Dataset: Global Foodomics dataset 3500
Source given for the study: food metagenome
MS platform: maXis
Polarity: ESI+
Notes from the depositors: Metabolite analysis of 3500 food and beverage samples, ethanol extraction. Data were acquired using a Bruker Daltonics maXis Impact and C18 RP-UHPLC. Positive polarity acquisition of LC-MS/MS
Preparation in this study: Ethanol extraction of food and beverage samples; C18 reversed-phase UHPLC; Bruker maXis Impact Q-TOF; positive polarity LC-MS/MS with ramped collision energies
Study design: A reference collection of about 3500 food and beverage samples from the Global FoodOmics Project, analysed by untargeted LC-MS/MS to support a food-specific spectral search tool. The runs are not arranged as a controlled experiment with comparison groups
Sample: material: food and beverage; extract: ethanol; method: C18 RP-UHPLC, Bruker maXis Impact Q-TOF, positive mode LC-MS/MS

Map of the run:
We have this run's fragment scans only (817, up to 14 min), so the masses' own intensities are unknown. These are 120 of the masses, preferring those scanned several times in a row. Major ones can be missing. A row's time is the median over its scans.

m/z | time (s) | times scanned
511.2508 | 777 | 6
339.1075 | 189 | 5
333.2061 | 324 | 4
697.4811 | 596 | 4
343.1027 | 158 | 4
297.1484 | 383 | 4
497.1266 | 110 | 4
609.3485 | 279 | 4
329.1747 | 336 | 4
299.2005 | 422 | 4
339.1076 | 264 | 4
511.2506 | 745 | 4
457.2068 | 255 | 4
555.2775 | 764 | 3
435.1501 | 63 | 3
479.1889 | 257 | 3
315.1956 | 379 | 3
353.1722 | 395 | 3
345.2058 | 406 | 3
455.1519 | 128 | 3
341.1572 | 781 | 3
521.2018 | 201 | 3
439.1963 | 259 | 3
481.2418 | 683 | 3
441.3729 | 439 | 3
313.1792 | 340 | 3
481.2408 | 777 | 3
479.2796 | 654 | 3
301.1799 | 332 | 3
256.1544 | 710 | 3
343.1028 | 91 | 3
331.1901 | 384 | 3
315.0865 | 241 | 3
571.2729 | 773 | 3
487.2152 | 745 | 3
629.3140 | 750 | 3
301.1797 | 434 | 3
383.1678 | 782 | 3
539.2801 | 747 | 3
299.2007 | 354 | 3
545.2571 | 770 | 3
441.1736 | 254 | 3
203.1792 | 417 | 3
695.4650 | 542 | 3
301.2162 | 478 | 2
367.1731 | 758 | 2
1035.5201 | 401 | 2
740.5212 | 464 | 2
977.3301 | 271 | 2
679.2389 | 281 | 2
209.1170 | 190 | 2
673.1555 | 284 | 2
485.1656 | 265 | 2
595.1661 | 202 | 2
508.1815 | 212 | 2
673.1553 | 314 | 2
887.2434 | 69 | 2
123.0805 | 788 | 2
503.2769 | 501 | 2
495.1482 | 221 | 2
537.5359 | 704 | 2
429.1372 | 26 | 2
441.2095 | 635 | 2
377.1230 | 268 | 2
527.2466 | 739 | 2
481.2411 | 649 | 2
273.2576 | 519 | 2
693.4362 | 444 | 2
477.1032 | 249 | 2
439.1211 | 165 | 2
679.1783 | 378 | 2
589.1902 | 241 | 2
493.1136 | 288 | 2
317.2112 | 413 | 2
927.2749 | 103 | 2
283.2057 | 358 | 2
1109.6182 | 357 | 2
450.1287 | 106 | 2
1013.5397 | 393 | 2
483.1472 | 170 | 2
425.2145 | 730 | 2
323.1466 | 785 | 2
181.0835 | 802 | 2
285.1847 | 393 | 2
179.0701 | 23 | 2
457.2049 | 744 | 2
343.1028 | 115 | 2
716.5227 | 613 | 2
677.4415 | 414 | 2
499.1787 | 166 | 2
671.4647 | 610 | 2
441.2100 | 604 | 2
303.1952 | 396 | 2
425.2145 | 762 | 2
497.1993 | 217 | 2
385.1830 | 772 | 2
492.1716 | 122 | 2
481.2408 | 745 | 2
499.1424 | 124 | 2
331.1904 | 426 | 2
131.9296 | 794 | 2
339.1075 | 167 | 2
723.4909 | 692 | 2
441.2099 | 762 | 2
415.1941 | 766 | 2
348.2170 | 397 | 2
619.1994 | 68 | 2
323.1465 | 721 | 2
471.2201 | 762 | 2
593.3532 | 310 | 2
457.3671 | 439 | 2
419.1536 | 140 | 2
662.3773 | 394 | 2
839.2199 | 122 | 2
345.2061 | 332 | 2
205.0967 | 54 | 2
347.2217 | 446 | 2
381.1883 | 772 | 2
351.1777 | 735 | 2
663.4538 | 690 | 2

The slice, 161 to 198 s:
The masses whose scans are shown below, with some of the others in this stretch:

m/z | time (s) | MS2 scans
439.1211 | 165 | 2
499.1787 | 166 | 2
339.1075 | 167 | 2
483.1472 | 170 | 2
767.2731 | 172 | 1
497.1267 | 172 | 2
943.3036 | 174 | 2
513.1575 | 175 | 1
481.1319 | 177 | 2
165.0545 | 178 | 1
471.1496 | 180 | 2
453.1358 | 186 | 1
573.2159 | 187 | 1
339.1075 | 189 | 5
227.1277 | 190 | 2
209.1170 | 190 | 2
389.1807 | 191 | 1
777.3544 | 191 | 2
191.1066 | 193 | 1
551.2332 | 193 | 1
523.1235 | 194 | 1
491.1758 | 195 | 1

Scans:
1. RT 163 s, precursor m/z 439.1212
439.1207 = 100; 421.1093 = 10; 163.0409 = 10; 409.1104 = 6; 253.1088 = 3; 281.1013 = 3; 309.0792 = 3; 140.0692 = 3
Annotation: C18H24NaO11+; most likely C18H24O11 as [M+Na]+. No structure assigned. Estimated probability 0.89. Likely class: Organooxygen compounds. This scan alone may not settle the call.
Structure candidates for C18H24O11 [M+Na]+, most likely first: O=C(OC1OC(COC2OCC(O)C(O)C2O)C(O)C(O)C1O)c1ccccc1, p=0.25; Paeonicluside, O=Cc1ccccc1OC1OC(COC2OCC(O)C(O)C2O)C(O)C(O)C1O, p=0.04; O=C(OC1OC(COC2OCC(O)(CO)C2O)C(O)C(O)C1O)c1ccccc1 (in silico), p=0.03; other, p=0.68
Fragment ions: 281.1013 = C14H17O6+; 309.0792 = C9H18NaO10+; 409.1104 = C17H22NaO10+ loss of CH2O; 421.1093 = C18H22NaO10+ loss of H2O; 439.1207 = C18H24NaO11+ precursor

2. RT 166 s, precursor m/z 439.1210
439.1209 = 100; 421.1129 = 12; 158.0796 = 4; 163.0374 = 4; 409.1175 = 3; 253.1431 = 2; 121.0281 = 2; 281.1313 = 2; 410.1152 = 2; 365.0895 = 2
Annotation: Composition C18H24NaO11+; not identified further. This scan alone may not settle the call.

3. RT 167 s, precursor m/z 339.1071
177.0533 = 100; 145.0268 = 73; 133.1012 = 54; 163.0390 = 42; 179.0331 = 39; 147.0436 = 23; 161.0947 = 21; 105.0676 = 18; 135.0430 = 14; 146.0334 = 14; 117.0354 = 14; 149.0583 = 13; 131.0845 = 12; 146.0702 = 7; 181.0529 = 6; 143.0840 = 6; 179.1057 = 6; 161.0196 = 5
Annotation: Composition C16H19O8+; not identified further. This scan alone may not settle the call.

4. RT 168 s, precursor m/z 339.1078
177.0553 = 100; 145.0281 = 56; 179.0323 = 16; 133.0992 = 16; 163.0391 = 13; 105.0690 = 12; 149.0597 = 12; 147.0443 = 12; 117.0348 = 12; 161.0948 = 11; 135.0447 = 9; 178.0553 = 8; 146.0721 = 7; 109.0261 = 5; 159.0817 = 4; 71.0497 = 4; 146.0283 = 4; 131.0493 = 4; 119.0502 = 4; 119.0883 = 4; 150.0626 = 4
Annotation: C16H19O8+; most likely C16H20O9 as [M+H-H2O]+. No structure assigned. Estimated probability 0.73. Likely class: Cinnamic acids and derivatives. This scan alone may not settle the call.
Structure candidates for C16H20O9 [M+H-H2O]+, most likely first: HY-N2723, COc1cc(C=CC(=O)OCC2OC(O)C(O)C(O)C2O)ccc1O, p=0.17; Feruloyl Hexoside, COc1cc(C=CC(=O)OC2OC(CO)C(O)C(O)C2O)ccc1O, p=0.13; other, p=0.70
Fragment ions: 71.0497 = C4H7O+; 105.0690 = C8H9+; 135.0447 = C8H7O2+; 145.0281 = C9H5O2+; 147.0443 = C9H7O2+; 149.0597 = C9H9O2+; 163.0391 = C9H7O3+; 177.0553 = C10H9O3+

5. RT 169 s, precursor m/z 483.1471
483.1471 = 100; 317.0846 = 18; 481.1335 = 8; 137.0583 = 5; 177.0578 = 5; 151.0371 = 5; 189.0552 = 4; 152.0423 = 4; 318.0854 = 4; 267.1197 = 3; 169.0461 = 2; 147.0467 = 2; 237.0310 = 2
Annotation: C20H28NaO12+; most likely C20H28O12 as [M+Na]+. No structure assigned. This scan alone may not settle the call. Estimated probability 0.88.
Fragment ions: 151.0371 = C6H8NaO3+; 169.0461 = C6H10NaO4+; 189.0552 = C11H9O3+; 267.1197 = C12H20NaO5+; 317.0846 = C11H18NaO9+; 483.1471 = C20H28NaO12+ precursor

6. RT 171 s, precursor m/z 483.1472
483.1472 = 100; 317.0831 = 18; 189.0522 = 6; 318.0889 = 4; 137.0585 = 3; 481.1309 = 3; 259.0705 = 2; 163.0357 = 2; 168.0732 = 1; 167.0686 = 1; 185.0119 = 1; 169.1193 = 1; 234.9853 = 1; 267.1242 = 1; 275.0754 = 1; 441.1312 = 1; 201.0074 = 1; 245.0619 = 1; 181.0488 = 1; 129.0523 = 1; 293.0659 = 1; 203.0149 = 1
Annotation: C20H28NaO12+; most likely C20H28O12 as [M+Na]+. No structure assigned. This scan alone may not settle the call. Estimated probability 0.88.
Fragment ions: 129.0523 = C4H10NaO3+; 163.0357 = C7H8NaO3+; 167.0686 = C7H12NaO3+; 169.1193 = C8H18NaO2+; 181.0488 = C9H9O4+; 189.0522 = C9H10NaO3+; 245.0619 = C8H14NaO7+; 275.0754 = C11H15O8+; 293.0659 = C14H13O7+; 317.0831 = C11H18NaO9+; 483.1472 = C20H28NaO12+ precursor

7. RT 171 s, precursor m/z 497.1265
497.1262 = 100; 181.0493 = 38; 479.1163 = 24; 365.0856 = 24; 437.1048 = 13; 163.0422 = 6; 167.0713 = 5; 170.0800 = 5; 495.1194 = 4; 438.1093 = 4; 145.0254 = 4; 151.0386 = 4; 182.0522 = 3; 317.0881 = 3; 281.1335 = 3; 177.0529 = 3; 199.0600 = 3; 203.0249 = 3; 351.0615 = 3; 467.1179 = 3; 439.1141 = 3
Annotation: Ion formula probably C20H26NaO13+. Estimated probability 0.85.
Fragment ions: 145.0254 = C7H6NaO2+; 151.0386 = C8H7O3+; 177.0529 = C8H10NaO3+; 181.0493 = C9H9O4+; 199.0600 = C9H11O5+; 365.0856 = C17H17O9+; 437.1048 = C18H22NaO11+ loss of C2H4O2; 479.1163 = C20H24NaO12+ loss of H2O

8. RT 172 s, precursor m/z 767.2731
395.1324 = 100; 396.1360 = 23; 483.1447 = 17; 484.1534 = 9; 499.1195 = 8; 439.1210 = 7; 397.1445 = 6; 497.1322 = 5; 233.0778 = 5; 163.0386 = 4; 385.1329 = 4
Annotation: Composition C34H48NaO18+; not identified further. Estimated probability 0.98. Likely class: Organooxygen compounds.
Fragment ions: 233.0778 = C11H14NaO4+; 397.1445 = C26H21O4+; 439.1210 = C18H24NaO11+; 483.1447 = C20H28NaO12+; 497.1322 = C15H29O18+; 499.1195 = C23H24NaO11+

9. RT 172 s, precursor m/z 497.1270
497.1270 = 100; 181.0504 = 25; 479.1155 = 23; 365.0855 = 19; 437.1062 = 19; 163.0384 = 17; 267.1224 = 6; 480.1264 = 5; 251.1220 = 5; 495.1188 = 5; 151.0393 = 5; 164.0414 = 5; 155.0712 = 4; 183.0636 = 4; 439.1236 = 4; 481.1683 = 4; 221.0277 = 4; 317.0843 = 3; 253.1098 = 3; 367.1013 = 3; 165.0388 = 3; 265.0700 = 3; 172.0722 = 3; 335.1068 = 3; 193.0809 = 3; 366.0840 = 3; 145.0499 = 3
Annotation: Ion formula probably C20H26NaO13+. Estimated probability 0.80.
Fragment ions: 145.0499 = C6H9O4+; 151.0393 = C8H7O3+; 163.0384 = C9H7O3+; 165.0388 = C5H9O6+; 265.0700 = C13H13O6+; 267.1224 = C14H19O5+; 317.0843 = C11H18NaO9+; 365.0855 = C17H17O9+; 367.1013 = C17H19O9+; 439.1236 = C20H23O11+; 479.1155 = C20H24NaO12+ loss of H2O; 497.1270 = C20H26NaO13+ precursor

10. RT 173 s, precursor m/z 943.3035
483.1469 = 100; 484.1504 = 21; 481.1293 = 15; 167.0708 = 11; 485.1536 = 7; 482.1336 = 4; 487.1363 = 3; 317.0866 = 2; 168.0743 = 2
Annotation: Elutes with scan 5, and the two masses fit one molecule, C20H28O12, as [M+Na]+ there and [2M+Na]+ here. So this ion is probably C40H56NaO24+.
Fragment ions: 167.0708 = C9H11O3+; 483.1469 = C20H28NaO12+

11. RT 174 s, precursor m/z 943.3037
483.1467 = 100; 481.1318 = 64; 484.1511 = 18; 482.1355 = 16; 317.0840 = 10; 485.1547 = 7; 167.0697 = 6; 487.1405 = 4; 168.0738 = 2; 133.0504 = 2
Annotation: Appears at about the same time as scan 5, and together they fit one molecule, C20H28O12, as [M+Na]+ there and [2M+Na]+ here. The ion is then C40H56NaO24+.
Fragment ions: 167.0697 = C9H11O3+; 317.0840 = C11H18NaO9+; 483.1467 = C20H28NaO12+

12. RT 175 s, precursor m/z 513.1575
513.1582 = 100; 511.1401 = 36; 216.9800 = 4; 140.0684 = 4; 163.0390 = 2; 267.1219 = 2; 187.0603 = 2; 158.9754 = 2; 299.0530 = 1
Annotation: Composition C21H30NaO13+; not identified further. Another ion of the same compound would help confirm this.

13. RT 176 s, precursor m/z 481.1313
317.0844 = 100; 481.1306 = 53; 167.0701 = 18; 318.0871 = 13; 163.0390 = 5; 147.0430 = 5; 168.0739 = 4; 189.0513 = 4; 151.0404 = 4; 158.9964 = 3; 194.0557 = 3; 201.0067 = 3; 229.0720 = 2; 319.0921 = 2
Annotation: C20H26NaO12+; most likely C20H26O12 as [M+Na]+. No structure assigned. Estimated probability 0.94.
Fragment ions: 147.0430 = C9H7O2+; 163.0390 = C9H7O3+; 167.0701 = C9H11O3+; 189.0513 = C9H10NaO3+; 317.0844 = C11H18NaO9+; 481.1306 = C20H26NaO12+ precursor

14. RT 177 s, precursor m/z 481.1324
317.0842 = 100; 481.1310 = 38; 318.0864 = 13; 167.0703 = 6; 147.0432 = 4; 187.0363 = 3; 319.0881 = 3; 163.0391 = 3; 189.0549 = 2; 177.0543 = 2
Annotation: C20H26NaO12+; most likely C20H26O12 as [M+Na]+. No structure assigned. Estimated probability 0.97.
Fragment ions: 147.0432 = C9H7O2+; 167.0703 = C9H11O3+; 317.0842 = C11H18NaO9+; 481.1310 = C20H26NaO12+ precursor

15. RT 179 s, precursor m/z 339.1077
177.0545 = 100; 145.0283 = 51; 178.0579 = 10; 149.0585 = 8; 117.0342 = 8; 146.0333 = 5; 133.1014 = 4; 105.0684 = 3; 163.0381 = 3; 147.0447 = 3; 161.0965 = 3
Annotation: Composition C16H19O8+; not identified further. Estimated probability 0.99. Likely class: Cinnamic acids and derivatives.
Fragment ions: 117.0342 = C8H5O+; 133.1014 = C10H13+; 145.0283 = C9H5O2+; 177.0545 = C10H9O3+

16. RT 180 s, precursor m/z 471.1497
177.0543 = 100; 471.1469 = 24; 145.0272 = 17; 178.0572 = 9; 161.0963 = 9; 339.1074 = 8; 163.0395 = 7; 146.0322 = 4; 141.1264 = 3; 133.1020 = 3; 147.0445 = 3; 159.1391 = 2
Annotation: Ion formula probably C21H27O12+. This spectrum alone may not be enough to confirm it. Estimated probability 0.54.
Fragment ions: 161.0963 = C11H13O+; 163.0395 = C9H7O3+; 177.0543 = C10H9O3+; 339.1074 = C16H19O8+; 471.1469 = C21H27O12+ precursor

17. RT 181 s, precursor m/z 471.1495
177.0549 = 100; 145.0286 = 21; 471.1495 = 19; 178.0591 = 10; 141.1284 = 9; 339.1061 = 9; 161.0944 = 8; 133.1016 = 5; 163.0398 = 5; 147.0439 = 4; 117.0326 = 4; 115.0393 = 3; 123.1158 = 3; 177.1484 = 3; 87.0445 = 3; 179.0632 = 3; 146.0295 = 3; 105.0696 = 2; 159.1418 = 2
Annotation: Composition C21H27O12+; not identified further. Estimated probability 1.00.
Fragment ions: 133.1016 = C10H13+; 145.0286 = C9H5O2+; 147.0439 = C9H7O2+; 163.0398 = C9H7O3+; 177.0549 = C10H9O3+; 339.1061 = C16H19O8+; 471.1495 = C21H27O12+ precursor

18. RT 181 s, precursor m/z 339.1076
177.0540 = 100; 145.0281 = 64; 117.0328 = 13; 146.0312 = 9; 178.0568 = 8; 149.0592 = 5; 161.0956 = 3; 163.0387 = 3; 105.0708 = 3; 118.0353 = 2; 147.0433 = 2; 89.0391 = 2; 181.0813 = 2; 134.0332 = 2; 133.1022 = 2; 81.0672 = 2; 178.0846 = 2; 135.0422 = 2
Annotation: Composition C16H19O8+; not identified further. Estimated probability 0.99. Likely class: Cinnamic acids and derivatives.
Fragment ions: 117.0328 = C8H5O+; 145.0281 = C9H5O2+; 149.0592 = C9H9O2+; 177.0540 = C10H9O3+

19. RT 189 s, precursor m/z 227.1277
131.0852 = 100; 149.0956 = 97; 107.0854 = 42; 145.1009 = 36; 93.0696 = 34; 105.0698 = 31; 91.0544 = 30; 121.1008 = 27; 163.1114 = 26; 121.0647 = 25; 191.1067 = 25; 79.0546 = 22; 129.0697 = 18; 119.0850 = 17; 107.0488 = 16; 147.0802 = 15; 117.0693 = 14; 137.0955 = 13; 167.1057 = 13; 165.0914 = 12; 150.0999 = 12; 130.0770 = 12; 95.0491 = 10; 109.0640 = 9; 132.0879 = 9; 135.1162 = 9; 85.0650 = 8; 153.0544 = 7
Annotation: 12-hydroxyjasmonic acid, C12H18O4, [M+H]+, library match (level 2). SMILES O=C(O)CC1CCC(=O)C1CC=CCCO. Belongs to Fatty Acyls.
Fragment ions: 79.0546 = C6H7+; 85.0650 = C5H9O+; 91.0544 = C7H7+; 93.0696 = C7H9+; 95.0491 = C6H7O+; 105.0698 = C8H9+; 107.0488 = C7H7O+; 107.0854 = C8H11+; 109.0640 = C7H9O+; 117.0693 = C9H9+; 119.0850 = C9H11+; 121.0647 = C8H9O+; 121.1008 = C9H13+; 129.0697 = C10H9+; 130.0770 = C10H10+•; 131.0852 = C10H11+; 135.1162 = C10H15+ loss of C2H4O4; 137.0955 = C9H13O+ loss of C3H6O3; 145.1009 = C11H13+; 147.0802 = C10H11O+; 149.0956 = C10H13O+ loss of C2H6O3; 153.0544 = C8H9O3+ loss of C4H10O; 163.1114 = C11H15O+ loss of CH2O2 + H2O; 165.0914 = C10H13O2+ loss of C2H6O2; 167.1057 = C10H15O2+ loss of C2H4O2; 191.1067 = C12H15O2+ loss of 2 H2O

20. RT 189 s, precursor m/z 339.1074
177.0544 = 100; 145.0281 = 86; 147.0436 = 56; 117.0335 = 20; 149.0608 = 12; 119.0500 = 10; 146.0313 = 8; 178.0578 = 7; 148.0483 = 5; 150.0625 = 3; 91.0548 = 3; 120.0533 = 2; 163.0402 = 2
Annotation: Composition C16H19O8+; not identified further. Estimated probability 1.00.
Fragment ions: 117.0335 = C8H5O+; 145.0281 = C9H5O2+; 147.0436 = C9H7O2+; 177.0544 = C10H9O3+

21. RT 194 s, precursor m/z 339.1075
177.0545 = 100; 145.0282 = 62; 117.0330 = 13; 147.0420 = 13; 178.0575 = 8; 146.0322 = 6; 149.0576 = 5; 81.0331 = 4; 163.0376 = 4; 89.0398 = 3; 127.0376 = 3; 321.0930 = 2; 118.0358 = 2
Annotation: Tentatively HY-N2723, COc1cc(C=CC(=O)OCC2OC(O)C(O)C(O)C2O)ccc1O or a related isomer (C16H20O9, [M+H-H2O]+). Estimated probability 0.51. Likely class: Cinnamic acids and derivatives.
Structure candidates for C16H20O9 [M+H-H2O]+, most likely first: HY-N2723, COc1cc(C=CC(=O)OCC2OC(O)C(O)C(O)C2O)ccc1O, p=0.10; Feruloyl Hexoside, COc1cc(C=CC(=O)OC2OC(CO)C(O)C(O)C2O)ccc1O, p=0.10; other, p=0.80
Fragment ions: 81.0331 = C5H5O+; 117.0330 = C8H5O+; 145.0282 = C9H5O2+; 177.0545 = C10H9O3+

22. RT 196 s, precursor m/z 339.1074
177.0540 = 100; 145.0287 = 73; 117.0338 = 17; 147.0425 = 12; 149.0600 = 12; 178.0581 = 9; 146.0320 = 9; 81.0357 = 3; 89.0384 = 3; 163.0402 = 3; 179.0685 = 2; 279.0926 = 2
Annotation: Tentatively HY-N2723, COc1cc(C=CC(=O)OCC2OC(O)C(O)C(O)C2O)ccc1O or a related isomer (C16H20O9, [M+H-H2O]+). Estimated probability 0.51. Likely class: Cinnamic acids and derivatives.
Structure candidates for C16H20O9 [M+H-H2O]+, most likely first: HY-N2723, COc1cc(C=CC(=O)OCC2OC(O)C(O)C(O)C2O)ccc1O, p=0.10; Feruloyl Hexoside, COc1cc(C=CC(=O)OC2OC(CO)C(O)C(O)C2O)ccc1O, p=0.10; other, p=0.80
Fragment ions: 117.0338 = C8H5O+; 145.0287 = C9H5O2+; 149.0600 = C9H9O2+; 177.0540 = C10H9O3+

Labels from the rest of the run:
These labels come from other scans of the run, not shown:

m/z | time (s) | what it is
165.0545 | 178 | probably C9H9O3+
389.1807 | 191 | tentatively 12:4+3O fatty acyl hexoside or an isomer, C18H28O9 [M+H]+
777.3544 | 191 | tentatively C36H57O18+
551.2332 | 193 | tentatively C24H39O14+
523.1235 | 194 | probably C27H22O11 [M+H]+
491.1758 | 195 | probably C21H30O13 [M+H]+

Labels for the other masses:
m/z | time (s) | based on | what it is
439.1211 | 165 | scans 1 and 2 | probably C18H24O11 [M+Na]+
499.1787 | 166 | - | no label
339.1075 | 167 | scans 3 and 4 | probably C16H20O9 [M+H-H2O]+
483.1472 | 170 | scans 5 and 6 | probably C20H28O12 [M+Na]+
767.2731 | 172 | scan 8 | C34H48NaO18+
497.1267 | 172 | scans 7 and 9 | tentatively C20H26NaO13+
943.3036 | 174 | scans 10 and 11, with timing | probably [2M+Na]+ of the molecule that gives 483.1472 (C20H28O12)
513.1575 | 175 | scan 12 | probably C21H30NaO13+
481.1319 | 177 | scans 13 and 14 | probably C20H26O12 [M+Na]+
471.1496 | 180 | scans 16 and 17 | tentatively C21H27O12+
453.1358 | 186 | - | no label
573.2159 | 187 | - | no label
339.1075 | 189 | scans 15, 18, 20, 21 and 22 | tentatively HY-N2723 or an isomer, C16H20O9 [M+H-H2O]+
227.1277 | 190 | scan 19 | putatively 12-hydroxyjasmonic acid, C12H18O4 [M+H]+
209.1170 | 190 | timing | probably [M+H-H2O]+ of the molecule that gives 227.1277 (putatively 12-hydroxyjasmonic acid)
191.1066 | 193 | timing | probably [M+H-2H2O]+ of the molecule that gives 227.1277 (putatively 12-hydroxyjasmonic acid)

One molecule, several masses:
- At 170 s, 2 masses probably come from one molecule, C20H28O12: 483.1472 [M+Na]+ and 943.3036 [2M+Na]+.
- At 190 s, 3 masses probably come from one molecule, putatively 12-hydroxyjasmonic acid (C12H18O4): 227.1277 [M+H]+, 209.1170 [M+H-H2O]+ and 191.1066 [M+H-2H2O]+.